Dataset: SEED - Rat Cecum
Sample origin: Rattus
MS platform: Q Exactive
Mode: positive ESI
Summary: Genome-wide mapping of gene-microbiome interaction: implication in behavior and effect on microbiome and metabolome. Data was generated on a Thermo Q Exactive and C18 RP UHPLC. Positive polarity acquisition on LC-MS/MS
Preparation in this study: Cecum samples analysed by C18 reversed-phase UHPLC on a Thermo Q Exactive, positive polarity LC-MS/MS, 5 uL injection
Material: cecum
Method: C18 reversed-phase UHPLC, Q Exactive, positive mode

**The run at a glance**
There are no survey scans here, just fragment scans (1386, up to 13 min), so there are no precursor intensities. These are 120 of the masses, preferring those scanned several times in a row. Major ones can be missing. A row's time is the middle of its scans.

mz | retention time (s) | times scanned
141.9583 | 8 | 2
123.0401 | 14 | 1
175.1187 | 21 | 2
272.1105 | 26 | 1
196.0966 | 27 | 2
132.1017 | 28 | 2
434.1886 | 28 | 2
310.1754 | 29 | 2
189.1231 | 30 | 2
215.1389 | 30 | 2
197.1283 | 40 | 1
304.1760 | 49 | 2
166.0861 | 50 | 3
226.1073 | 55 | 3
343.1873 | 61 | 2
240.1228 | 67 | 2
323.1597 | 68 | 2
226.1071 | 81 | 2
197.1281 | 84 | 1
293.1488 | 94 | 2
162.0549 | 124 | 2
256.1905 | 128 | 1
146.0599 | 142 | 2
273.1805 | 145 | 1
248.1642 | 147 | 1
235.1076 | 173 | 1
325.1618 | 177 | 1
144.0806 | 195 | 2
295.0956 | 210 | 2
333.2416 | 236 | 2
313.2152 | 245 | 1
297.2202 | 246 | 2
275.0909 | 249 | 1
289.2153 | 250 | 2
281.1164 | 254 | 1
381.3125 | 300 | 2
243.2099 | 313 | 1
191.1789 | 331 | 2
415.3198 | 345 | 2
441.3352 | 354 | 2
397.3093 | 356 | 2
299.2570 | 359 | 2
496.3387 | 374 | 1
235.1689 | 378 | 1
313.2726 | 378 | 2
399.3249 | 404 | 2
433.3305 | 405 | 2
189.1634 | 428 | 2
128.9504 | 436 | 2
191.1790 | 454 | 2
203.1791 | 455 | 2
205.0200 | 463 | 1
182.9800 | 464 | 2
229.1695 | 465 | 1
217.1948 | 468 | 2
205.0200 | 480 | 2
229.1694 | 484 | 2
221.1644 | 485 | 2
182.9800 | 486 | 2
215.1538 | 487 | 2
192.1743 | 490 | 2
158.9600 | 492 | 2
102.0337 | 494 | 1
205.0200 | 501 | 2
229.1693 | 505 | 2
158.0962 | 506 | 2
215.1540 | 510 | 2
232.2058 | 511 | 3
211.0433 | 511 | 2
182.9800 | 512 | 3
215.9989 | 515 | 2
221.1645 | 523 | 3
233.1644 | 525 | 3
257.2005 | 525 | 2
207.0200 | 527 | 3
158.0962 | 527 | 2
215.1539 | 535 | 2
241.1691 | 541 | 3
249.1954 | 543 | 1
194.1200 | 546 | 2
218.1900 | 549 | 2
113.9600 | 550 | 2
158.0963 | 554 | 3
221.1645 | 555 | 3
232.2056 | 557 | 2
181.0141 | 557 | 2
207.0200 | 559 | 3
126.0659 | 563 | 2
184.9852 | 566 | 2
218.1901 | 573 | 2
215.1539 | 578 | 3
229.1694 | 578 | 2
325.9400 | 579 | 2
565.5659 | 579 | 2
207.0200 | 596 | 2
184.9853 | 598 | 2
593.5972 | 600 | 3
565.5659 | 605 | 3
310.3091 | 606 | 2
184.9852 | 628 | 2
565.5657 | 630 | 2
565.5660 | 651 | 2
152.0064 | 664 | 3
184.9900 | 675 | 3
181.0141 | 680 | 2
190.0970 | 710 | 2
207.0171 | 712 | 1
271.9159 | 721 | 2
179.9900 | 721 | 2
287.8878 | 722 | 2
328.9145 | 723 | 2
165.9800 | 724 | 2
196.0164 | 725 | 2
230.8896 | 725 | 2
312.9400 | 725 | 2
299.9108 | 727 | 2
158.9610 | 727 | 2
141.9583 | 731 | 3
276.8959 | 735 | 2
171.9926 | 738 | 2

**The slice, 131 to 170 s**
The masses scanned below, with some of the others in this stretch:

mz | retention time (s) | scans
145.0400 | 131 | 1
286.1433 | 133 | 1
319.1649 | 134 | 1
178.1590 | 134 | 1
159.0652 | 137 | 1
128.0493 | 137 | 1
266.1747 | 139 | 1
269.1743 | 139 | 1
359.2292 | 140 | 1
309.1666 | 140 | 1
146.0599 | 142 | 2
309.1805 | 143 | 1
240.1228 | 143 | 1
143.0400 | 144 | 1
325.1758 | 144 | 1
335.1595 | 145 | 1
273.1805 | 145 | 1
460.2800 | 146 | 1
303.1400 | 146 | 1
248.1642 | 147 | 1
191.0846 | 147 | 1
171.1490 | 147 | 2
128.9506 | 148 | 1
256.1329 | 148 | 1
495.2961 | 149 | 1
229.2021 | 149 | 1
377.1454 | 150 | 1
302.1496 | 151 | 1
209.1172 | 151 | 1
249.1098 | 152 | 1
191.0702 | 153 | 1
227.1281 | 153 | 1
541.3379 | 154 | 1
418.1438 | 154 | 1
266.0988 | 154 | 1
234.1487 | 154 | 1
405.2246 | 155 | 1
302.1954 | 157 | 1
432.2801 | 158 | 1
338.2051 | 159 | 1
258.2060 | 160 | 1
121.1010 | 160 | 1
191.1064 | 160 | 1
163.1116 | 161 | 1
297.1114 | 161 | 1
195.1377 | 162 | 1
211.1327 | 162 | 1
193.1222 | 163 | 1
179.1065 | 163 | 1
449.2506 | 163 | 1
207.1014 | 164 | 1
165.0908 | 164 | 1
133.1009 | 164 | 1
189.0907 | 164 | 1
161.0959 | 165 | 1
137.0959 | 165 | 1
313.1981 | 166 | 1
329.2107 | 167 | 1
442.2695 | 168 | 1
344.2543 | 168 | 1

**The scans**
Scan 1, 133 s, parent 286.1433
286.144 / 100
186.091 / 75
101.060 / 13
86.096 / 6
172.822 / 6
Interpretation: Likely formula C17H19NO3 ([M+H]+, ion C17H20NO3+). Confidence 0.88.
Peak assignments:
  286.144 = C17H20NO3+ precursor
  186.091 = C12H12NO+ loss of C5H8O2
  101.060 = C5H9O2+ loss of C12H11NO
  86.096 = C5H12N+

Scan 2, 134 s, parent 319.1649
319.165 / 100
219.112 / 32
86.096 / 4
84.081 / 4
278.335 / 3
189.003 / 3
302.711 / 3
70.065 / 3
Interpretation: Likely formula C17H22N2O4 ([M+H]+, ion C17H23N2O4+). A better scan would help confirm this. Confidence 0.74.
Peak assignments:
  319.165 = C17H23N2O4+ precursor
  219.112 = C12H15N2O2+ loss of C5H8O2
  86.096 = C5H12N+
  84.081 = C5H10N+
  70.065 = C4H8N+

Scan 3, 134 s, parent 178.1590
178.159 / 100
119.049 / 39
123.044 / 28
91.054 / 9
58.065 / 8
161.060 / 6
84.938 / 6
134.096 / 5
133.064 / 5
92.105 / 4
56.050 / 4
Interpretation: Best ion formula, uncertain: C12H20N+. A better scan would help confirm this.

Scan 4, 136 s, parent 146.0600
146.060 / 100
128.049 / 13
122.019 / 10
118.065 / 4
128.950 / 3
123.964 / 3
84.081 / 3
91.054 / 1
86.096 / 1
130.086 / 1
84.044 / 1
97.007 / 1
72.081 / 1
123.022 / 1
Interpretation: Composition C9H8NO+; not identified further.

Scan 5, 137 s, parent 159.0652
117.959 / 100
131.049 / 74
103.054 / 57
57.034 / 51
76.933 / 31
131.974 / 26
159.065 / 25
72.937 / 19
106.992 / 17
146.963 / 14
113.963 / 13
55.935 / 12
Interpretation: Best ion formula, uncertain: C7H11O4+. A better scan would help confirm this.

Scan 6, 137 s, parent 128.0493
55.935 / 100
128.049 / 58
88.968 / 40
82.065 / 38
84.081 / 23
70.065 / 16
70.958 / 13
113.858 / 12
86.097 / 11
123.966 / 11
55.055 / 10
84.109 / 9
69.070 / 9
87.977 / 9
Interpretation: Composition C9H6N+; not identified further. This ion alone may not settle the call. Much of the strong signal is not assigned to this ion.

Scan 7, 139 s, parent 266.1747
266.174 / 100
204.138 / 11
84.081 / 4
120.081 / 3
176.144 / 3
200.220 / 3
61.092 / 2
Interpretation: Composition C15H24NO3+; not identified further. Confidence 0.98.
Peak assignments:
  266.174 = C15H24NO3+ precursor
  204.138 = C13H18NO+ loss of C2H6O2
  176.144 = C12H18N+ loss of C3H6O3
  120.081 = C8H10N+ loss of C7H14O3
  84.081 = C5H10N+ loss of C10H14O3

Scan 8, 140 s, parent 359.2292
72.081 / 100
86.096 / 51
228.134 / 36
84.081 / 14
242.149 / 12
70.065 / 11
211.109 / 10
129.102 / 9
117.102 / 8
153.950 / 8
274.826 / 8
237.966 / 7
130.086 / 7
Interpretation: [M+H]+ of C16H30N4O5; a weak lead is Val-Gln-Ile, CCC(C)C(NC(=O)C(CCC(N)=O)NC(=O)C(N)C(C)C)C(=O)O or something close to it. Confidence 0.50.
Candidates for C16H30N4O5 [M+H]+, with the chance of each:
  Val-Gln-Ile, CCC(C)C(NC(=O)C(CCC(N)=O)NC(=O)C(N)C(C)C)C(=O)O (0.15)
  Val-Gln-Leu, CC(C)CC(NC(=O)C(CCC(N)=O)NC(=O)C(N)C(C)C)C(=O)O (0.13)
  other (0.72)
Peak assignments:
  242.149 = C11H20N3O3+ loss of C5H11NO2
  228.134 = C10H18N3O3+ loss of C6H13NO2
  130.086 = C6H12NO2+
  129.102 = C6H13N2O+
  117.102 = C5H13N2O+
  86.096 = C5H12N+
  84.081 = C5H10N+
  72.081 = C4H10N+
  70.065 = C4H8N+

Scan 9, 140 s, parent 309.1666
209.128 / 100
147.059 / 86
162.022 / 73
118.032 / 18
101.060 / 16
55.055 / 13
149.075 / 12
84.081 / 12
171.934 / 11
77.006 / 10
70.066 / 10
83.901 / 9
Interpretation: Fragments with one fitting formula: 101.060 C5H9O2+, 84.081 C5H10N+, 70.066 C4H8N+, 55.055 C4H7+. No confident formula. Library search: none.

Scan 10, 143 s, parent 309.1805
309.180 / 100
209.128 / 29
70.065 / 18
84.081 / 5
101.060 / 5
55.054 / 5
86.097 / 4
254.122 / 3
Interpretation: Likely formula C16H24N2O4 ([M+H]+, ion C16H25N2O4+). A better scan would help confirm this. Confidence 0.79.
Candidates for C16H24N2O4 [M+H]+, with the chance of each:
  COCC(NC(=O)OC(C)(C)C)C(=O)NCc1ccccc1 (0.10)
  other (0.90)
Peak assignments:
  309.180 = C16H25N2O4+ precursor
  209.128 = C11H17N2O2+ loss of C5H8O2
  101.060 = C5H9O2+
  86.097 = C5H12N+
  84.081 = C5H10N+
  70.065 = C4H8N+
  55.054 = C4H7+

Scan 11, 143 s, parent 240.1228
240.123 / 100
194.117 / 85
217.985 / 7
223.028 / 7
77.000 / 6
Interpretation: Likely formula C12H17NO4 ([M+H]+, ion C12H18NO4+). Confidence 0.88. Class: Carboxylic acids and derivatives.
Candidates for C12H17NO4 [M+H]+, with the chance of each:
  CCC(C(=O)O)N1C(=O)C2CCCCC2C1=O (0.35)
  other (0.65)
Peak assignments:
  240.123 = C12H18NO4+ precursor
  194.117 = C11H16NO2+ loss of CH2O2

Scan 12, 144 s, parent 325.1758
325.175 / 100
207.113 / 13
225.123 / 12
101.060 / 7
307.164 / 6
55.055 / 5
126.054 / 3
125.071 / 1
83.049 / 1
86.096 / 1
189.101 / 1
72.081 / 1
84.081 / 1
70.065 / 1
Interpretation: Best ion formula, uncertain: C16H25N2O5+. Confidence 0.80.
Peak assignments:
  325.175 = C16H25N2O5+ precursor
  307.164 = C16H23N2O4+ loss of H2O
  225.123 = C11H17N2O3+ loss of C5H8O2
  207.113 = C11H15N2O2+ loss of C5H10O3
  189.101 = C11H13N2O+ loss of C5H12O4
  126.054 = C6H8NO2+ loss of C10H17NO3
  125.071 = C6H9N2O+
  101.060 = C5H9O2+
  86.096 = C5H12N+
  84.081 = C5H10N+
  83.049 = C5H7O+
  72.081 = C4H10N+
  70.065 = C4H8N+
  55.055 = C4H7+

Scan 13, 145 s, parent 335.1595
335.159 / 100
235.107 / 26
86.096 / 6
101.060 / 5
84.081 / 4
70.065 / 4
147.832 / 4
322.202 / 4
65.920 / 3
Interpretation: Best ion formula, uncertain: C17H23N2O5+. Confidence 0.60.
Peak assignments:
  335.159 = C17H23N2O5+ precursor
  235.107 = C12H15N2O3+ loss of C5H8O2
  101.060 = C5H9O2+
  86.096 = C5H12N+
  84.081 = C5H10N+
  70.065 = C4H8N+

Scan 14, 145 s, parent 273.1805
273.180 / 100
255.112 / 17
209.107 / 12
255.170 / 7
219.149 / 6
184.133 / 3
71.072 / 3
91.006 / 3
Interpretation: Best ion formula, uncertain: C13H25N2O4+. A better scan would help confirm this.

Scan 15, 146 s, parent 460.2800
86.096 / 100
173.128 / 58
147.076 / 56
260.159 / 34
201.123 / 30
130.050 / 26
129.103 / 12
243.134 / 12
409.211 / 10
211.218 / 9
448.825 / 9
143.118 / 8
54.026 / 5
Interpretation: Tentative formulas, best first: C25H38N3O5+, score 0.62. If right, neutral C25H37N3O5, [M+H]+. If C25H38N3O5+: peaks explained: 243.134 C11H19N2O4+, 211.218 C13H27N2+, 201.123 C9H17N2O3+, 173.128 C8H17N2O2+, 147.076 C5H11N2O3+, 143.118 C7H15N2O+, 130.050 C5H8NO3+, 129.103 C6H13N2O+, 86.096 C5H12N+. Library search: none.

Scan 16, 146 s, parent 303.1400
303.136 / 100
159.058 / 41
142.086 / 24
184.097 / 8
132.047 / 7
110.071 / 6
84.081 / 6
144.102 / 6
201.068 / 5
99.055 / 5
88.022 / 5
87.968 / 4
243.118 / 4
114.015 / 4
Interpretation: Fragments with one fitting formula: 110.071 C5H8N3+, 99.055 C4H7N2O+, 84.081 C5H10N+. Commonly read as 110.071 (histidine immonium), 84.081 (lysine or pipecolate immonium), though other structures fit. No confident formula. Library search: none.

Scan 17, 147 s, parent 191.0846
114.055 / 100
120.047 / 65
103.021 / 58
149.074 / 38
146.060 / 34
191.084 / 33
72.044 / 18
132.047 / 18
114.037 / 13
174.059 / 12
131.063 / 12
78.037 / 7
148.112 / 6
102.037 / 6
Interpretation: Likely formula C7H14N2O2S ([M+H]+, ion C7H15N2O2S+). Confidence 0.82. Class: Carboxylic acids and derivatives.
Candidates for C7H14N2O2S [M+H]+, with the chance of each:
  S-[2-(3-aminopropanoylamino)ethyl] ethanethioate, CC(=O)SCCNC(=O)CCN (0.24)
  3-acetamido-N-(2-sulfanylethyl)propanamide, CC(=O)NCCC(=O)NCCS (0.05)
  CC(=O)NCCC(=O)SCCN (in silico) (0.04)
  other (0.67)
Peak assignments:
  191.084 = C7H15N2O2S+ precursor
  174.059 = C7H12NO2S+ loss of NH3
  149.074 = C5H13N2OS+ loss of C2H2O
  132.047 = C5H10NOS+ loss of C2H5NO
  131.063 = C5H11N2S+ loss of C2H4O2
  120.047 = C4H10NOS+ loss of C3H5NO
  114.055 = C5H8NO2+ loss of C2H7NS
  114.037 = C5H8NS+ loss of C2H7NO2
  103.021 = C4H7OS+ loss of C3H8N2O
  102.037 = C4H8NS+ loss of C3H7NO2
  78.037 = C2H8NS+ loss of C5H7NO2
  72.044 = C3H6NO+ loss of C4H9NOS

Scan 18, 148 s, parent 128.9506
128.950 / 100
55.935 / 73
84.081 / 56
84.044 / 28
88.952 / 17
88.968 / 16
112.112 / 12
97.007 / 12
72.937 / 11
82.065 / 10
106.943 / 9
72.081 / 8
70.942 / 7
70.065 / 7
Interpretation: Reads as inorganic or metal-containing ion. Confidence 0.80.

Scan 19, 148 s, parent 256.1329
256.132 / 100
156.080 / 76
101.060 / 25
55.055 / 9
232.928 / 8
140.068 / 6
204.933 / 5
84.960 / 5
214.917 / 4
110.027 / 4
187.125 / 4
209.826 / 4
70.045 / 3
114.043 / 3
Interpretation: Best ion formula, uncertain: C16H18NO2+. A better scan would help confirm this. Confidence 0.75.
Peak assignments:
  256.132 = C16H18NO2+ precursor
  156.080 = C11H10N+ loss of C5H8O2
  101.060 = C5H9O2+ loss of C11H9N
  55.055 = C4H7+

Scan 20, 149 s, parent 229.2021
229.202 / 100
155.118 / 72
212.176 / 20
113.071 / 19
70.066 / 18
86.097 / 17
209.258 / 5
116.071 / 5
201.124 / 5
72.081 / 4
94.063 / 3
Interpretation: Likely formula C11H24N4O ([M+H]+, ion C11H25N4O+). Confidence 0.89.
Candidates for C11H24N4O [M+H]+, with the chance of each:
  NCCCNCCCCN1CCCNC1=O (in silico) (0.15)
  N-(3-aminopropyl)-N'-(3-isocyanatopropyl)butane-1,4-diamine, NCCCNCCCCNCCCN=C=O (0.03)
  other (0.82)
Peak assignments:
  229.202 = C11H25N4O+ precursor
  212.176 = C11H22N3O+ loss of NH3
  155.118 = C8H15N2O+ loss of C3H10N2
  113.071 = C5H9N2O+ loss of C6H16N2
  86.097 = C5H12N+ loss of C6H13N3O
  72.081 = C4H10N+ loss of C7H15N3O
  70.066 = C4H8N+ loss of C7H17N3O

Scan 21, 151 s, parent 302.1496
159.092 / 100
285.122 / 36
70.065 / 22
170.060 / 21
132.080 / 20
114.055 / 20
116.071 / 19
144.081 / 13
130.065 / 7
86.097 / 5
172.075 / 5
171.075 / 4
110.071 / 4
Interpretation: [M+H]+ of C16H19N3O3: trp-pro, NC(Cc1c[nH]c2ccccc12)C(=O)N1CCCC1C(=O)O, or an isomer much like it. Confidence 0.93. Class: Carboxylic acids and derivatives.
Peak assignments:
  285.122 = C16H17N2O3+ loss of NH3
  172.075 = C11H10NO+ loss of C5H10N2O2
  171.075 = C7H11N2O3+ loss of C9H9N
  170.060 = C11H8NO+ loss of C5H12N2O2
  159.092 = C10H11N2+ loss of C6H9NO3
  144.081 = C10H10N+ loss of C6H10N2O3
  132.080 = C9H10N+ loss of C7H10N2O3
  130.065 = C9H8N+ loss of C7H12N2O3
  116.071 = C5H10NO2+ loss of C11H10N2O
  114.055 = C5H8NO2+ loss of C11H12N2O
  110.071 = C5H8N3+ loss of C11H12O3
  86.097 = C5H12N+
  70.065 = C4H8N+

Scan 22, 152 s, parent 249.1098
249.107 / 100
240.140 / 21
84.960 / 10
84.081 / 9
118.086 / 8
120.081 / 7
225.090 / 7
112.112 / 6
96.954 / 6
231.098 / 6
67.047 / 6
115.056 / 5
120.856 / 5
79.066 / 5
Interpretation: Fragments with one fitting formula: 120.081 C8H10N+, 118.086 C5H12NO2+, 112.112 C7H14N+, 84.081 C5H10N+. Commonly read as 120.081 (phenylalanine immonium), 84.081 (lysine or pipecolate immonium), though other structures fit. No confident formula. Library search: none.

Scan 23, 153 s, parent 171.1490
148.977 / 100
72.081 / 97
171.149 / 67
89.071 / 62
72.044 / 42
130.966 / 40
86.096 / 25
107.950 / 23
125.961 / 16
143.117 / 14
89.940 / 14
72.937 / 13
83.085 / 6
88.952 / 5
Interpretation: Composition C9H19N2O+; not identified further. A better scan would help confirm this. Confidence 0.98.
Peak assignments:
  171.149 = C9H19N2O+ precursor
  143.117 = C7H15N2O+ loss of C2H4
  89.071 = C3H9N2O+ loss of C6H10
  86.096 = C5H12N+ loss of C4H7NO
  83.085 = C6H11+ loss of C3H8N2O
  72.081 = C4H10N+ loss of C5H9NO
  72.044 = C3H6NO+ loss of C6H13N

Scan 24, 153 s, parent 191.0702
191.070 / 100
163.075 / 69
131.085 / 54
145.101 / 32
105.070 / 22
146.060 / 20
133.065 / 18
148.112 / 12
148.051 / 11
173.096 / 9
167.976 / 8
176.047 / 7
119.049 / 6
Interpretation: [M+H-H2O]+ of C11H12O4, probably 3,4-Dimethoxycinnamic acid, COc1ccc(C=CC(=O)O)cc1OC. Confidence 0.90. Class: Cinnamic acids and derivatives.
Candidates for C11H12O4 [M+H-H2O]+, with the chance of each:
  3,4-Dimethoxycinnamic acid, COc1ccc(C=CC(=O)O)cc1OC (0.90)
  other (0.10)
Peak assignments:
  191.070 = C11H11O3+ precursor
  176.047 = C10H8O3+•
  163.075 = C10H11O2+ loss of CO
  148.051 = C9H8O2+•
  133.065 = C9H9O+ loss of C2H2O2
  119.049 = C8H7O+ loss of C3H4O2
  105.070 = C8H9+ loss of C3H2O3

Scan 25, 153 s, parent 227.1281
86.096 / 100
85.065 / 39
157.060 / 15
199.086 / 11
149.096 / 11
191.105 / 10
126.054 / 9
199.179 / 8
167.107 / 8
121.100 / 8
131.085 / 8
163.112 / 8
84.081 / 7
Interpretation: Fragments with one fitting formula: 163.112 C11H15O+, 121.100 C9H13+, 86.096 C5H12N+, 85.065 C5H9O+, 84.081 C5H10N+. Commonly read as 86.096 (leucine or isoleucine immonium), though other structures fit. No confident formula. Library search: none.

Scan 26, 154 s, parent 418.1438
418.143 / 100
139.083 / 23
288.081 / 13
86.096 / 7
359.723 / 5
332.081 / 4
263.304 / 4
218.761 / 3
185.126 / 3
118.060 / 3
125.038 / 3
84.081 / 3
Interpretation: Fragments with one fitting formula: 86.096 C5H12N+, 84.081 C5H10N+. Commonly read as 86.096 (leucine or isoleucine immonium), though other structures fit. No confident formula. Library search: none.

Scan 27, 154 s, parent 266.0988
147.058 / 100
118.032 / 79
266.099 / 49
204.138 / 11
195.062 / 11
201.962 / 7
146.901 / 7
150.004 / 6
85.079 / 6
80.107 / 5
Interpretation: Likely formula C9H19N3O2S2 ([M+H]+, ion C9H20N3O2S2+). Confidence 0.94.
Candidates for C9H19N3O2S2 [M+H]+, with the chance of each:
  CC(=O)NCCSSCCNC(=O)CCN (in silico) (0.21)
  other (0.79)
Peak assignments:
  266.099 = C9H20N3O2S2+ precursor
  195.062 = C6H15N2OS2+ loss of C3H5NO
  150.004 = C4H8NOS2+ loss of C5H12N2O
  147.058 = C5H11N2OS+ loss of C4H9NOS
  118.032 = C4H8NOS+ loss of C5H12N2OS

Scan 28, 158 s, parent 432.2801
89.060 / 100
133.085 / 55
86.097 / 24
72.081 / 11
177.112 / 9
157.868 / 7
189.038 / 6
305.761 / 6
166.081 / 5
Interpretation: Composition C18H42NO10+; not identified further. Confidence 1.00. Class: Organooxygen compounds.
Peak assignments:
  177.112 = C8H17O4+
  133.085 = C6H13O3+
  89.060 = C4H9O2+

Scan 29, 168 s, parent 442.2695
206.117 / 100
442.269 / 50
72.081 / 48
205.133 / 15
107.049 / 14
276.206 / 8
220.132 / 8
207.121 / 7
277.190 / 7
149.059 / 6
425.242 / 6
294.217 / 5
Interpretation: Likely formula C25H35N3O4 ([M+H]+, ion C25H36N3O4+). Confidence 0.97. Class: Phenols.
Candidates for C25H35N3O4 [M+H]+, with the chance of each:
  NCCCCN(CCCNC(=O)CCc1ccc(O)cc1)C(=O)CCc1ccc(O)cc1 (in silico) (0.17)
  O=C(CCc1ccc(O)cc1)NCCCCNCCCNC(=O)CCc1ccc(O)cc1 (in silico) (0.03)
  other (0.80)
Peak assignments:
  442.269 = C25H36N3O4+ precursor
  425.242 = C25H33N2O4+ loss of NH3
  294.217 = C16H28N3O2+ loss of C9H8O2
  277.190 = C16H25N2O2+ loss of C9H11NO2
  276.206 = C16H26N3O+ loss of C9H10O3
  220.132 = C13H18NO2+
  206.117 = C12H16NO2+
  205.133 = C12H17N2O+
  149.059 = C9H9O2+
  107.049 = C7H7O+
  72.081 = C4H10N+

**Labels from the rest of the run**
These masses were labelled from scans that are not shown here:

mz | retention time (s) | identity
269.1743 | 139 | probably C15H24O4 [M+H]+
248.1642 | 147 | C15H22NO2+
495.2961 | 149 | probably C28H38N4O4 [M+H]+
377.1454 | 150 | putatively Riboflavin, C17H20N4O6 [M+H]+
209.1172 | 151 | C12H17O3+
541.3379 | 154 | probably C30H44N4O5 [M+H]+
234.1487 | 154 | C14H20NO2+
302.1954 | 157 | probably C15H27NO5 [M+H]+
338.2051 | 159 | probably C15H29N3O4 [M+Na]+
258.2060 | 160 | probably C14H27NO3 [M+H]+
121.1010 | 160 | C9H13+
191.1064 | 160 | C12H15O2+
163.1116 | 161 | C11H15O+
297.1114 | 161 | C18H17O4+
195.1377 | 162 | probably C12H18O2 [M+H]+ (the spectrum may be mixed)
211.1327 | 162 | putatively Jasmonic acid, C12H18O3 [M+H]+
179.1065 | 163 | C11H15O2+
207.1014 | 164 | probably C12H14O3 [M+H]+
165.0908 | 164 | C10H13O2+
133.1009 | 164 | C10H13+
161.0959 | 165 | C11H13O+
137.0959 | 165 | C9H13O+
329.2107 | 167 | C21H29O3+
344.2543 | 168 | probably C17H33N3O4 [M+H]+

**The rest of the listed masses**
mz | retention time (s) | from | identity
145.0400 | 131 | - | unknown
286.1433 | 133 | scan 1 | probably C17H19NO3 [M+H]+
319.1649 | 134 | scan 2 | probably C17H22N2O4 [M+H]+
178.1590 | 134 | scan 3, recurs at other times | tentatively C12H20N+ (perhaps background, or a peak's tail)
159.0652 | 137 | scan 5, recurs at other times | tentatively C7H11O4+ (perhaps background, or a peak's tail)
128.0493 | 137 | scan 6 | probably C9H6N+ (the spectrum may be mixed)
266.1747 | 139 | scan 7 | C15H24NO3+
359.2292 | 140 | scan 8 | tentatively Val-Gln-Ile or an isomer, C16H30N4O5 [M+H]+
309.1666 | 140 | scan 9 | unknown
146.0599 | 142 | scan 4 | probably C9H8NO+
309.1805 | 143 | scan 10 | probably C16H24N2O4 [M+H]+
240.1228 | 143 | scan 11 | probably C12H17NO4 [M+H]+
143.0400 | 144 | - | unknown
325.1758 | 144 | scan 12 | tentatively C16H25N2O5+
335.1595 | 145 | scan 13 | tentatively C17H23N2O5+
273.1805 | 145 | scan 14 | tentatively C13H25N2O4+
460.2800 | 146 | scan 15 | unknown
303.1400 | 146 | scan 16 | unknown
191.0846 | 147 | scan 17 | probably C7H14N2O2S [M+H]+
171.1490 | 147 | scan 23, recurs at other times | probably C9H19N2O+ (perhaps background, or a peak's tail)
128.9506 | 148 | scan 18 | probably an inorganic or metal-containing ion
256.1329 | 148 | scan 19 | tentatively C16H18NO2+
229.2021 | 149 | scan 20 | probably C11H24N4O [M+H]+
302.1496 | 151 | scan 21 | trp-pro or an isomer, C16H19N3O3 [M+H]+
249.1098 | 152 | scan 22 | unknown
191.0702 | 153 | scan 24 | likely 3,4-Dimethoxycinnamic acid, C11H12O4 [M+H-H2O]+
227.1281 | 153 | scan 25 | unknown
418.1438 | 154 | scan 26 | unknown
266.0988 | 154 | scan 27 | probably C9H19N3O2S2 [M+H]+
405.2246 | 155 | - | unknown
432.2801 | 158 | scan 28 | C18H42NO10+
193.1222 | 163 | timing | probably [M+H-H2O]+ of the molecule that gives 211.1327 (putatively Jasmonic acid)
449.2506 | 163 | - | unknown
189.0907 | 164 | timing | probably [M+H-H2O]+ of the molecule that gives 207.1014 (C12H14O3)
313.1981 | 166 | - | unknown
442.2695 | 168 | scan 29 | probably C25H35N3O4 [M+H]+

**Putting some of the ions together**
- At 162 s, 2 masses probably come from one molecule, putatively Jasmonic acid (C12H18O3): 211.1327 [M+H]+ and 193.1222 [M+H-H2O]+.
- At 164 s, 2 masses probably come from one molecule, C12H14O3: 207.1014 [M+H]+ and 189.0907 [M+H-H2O]+.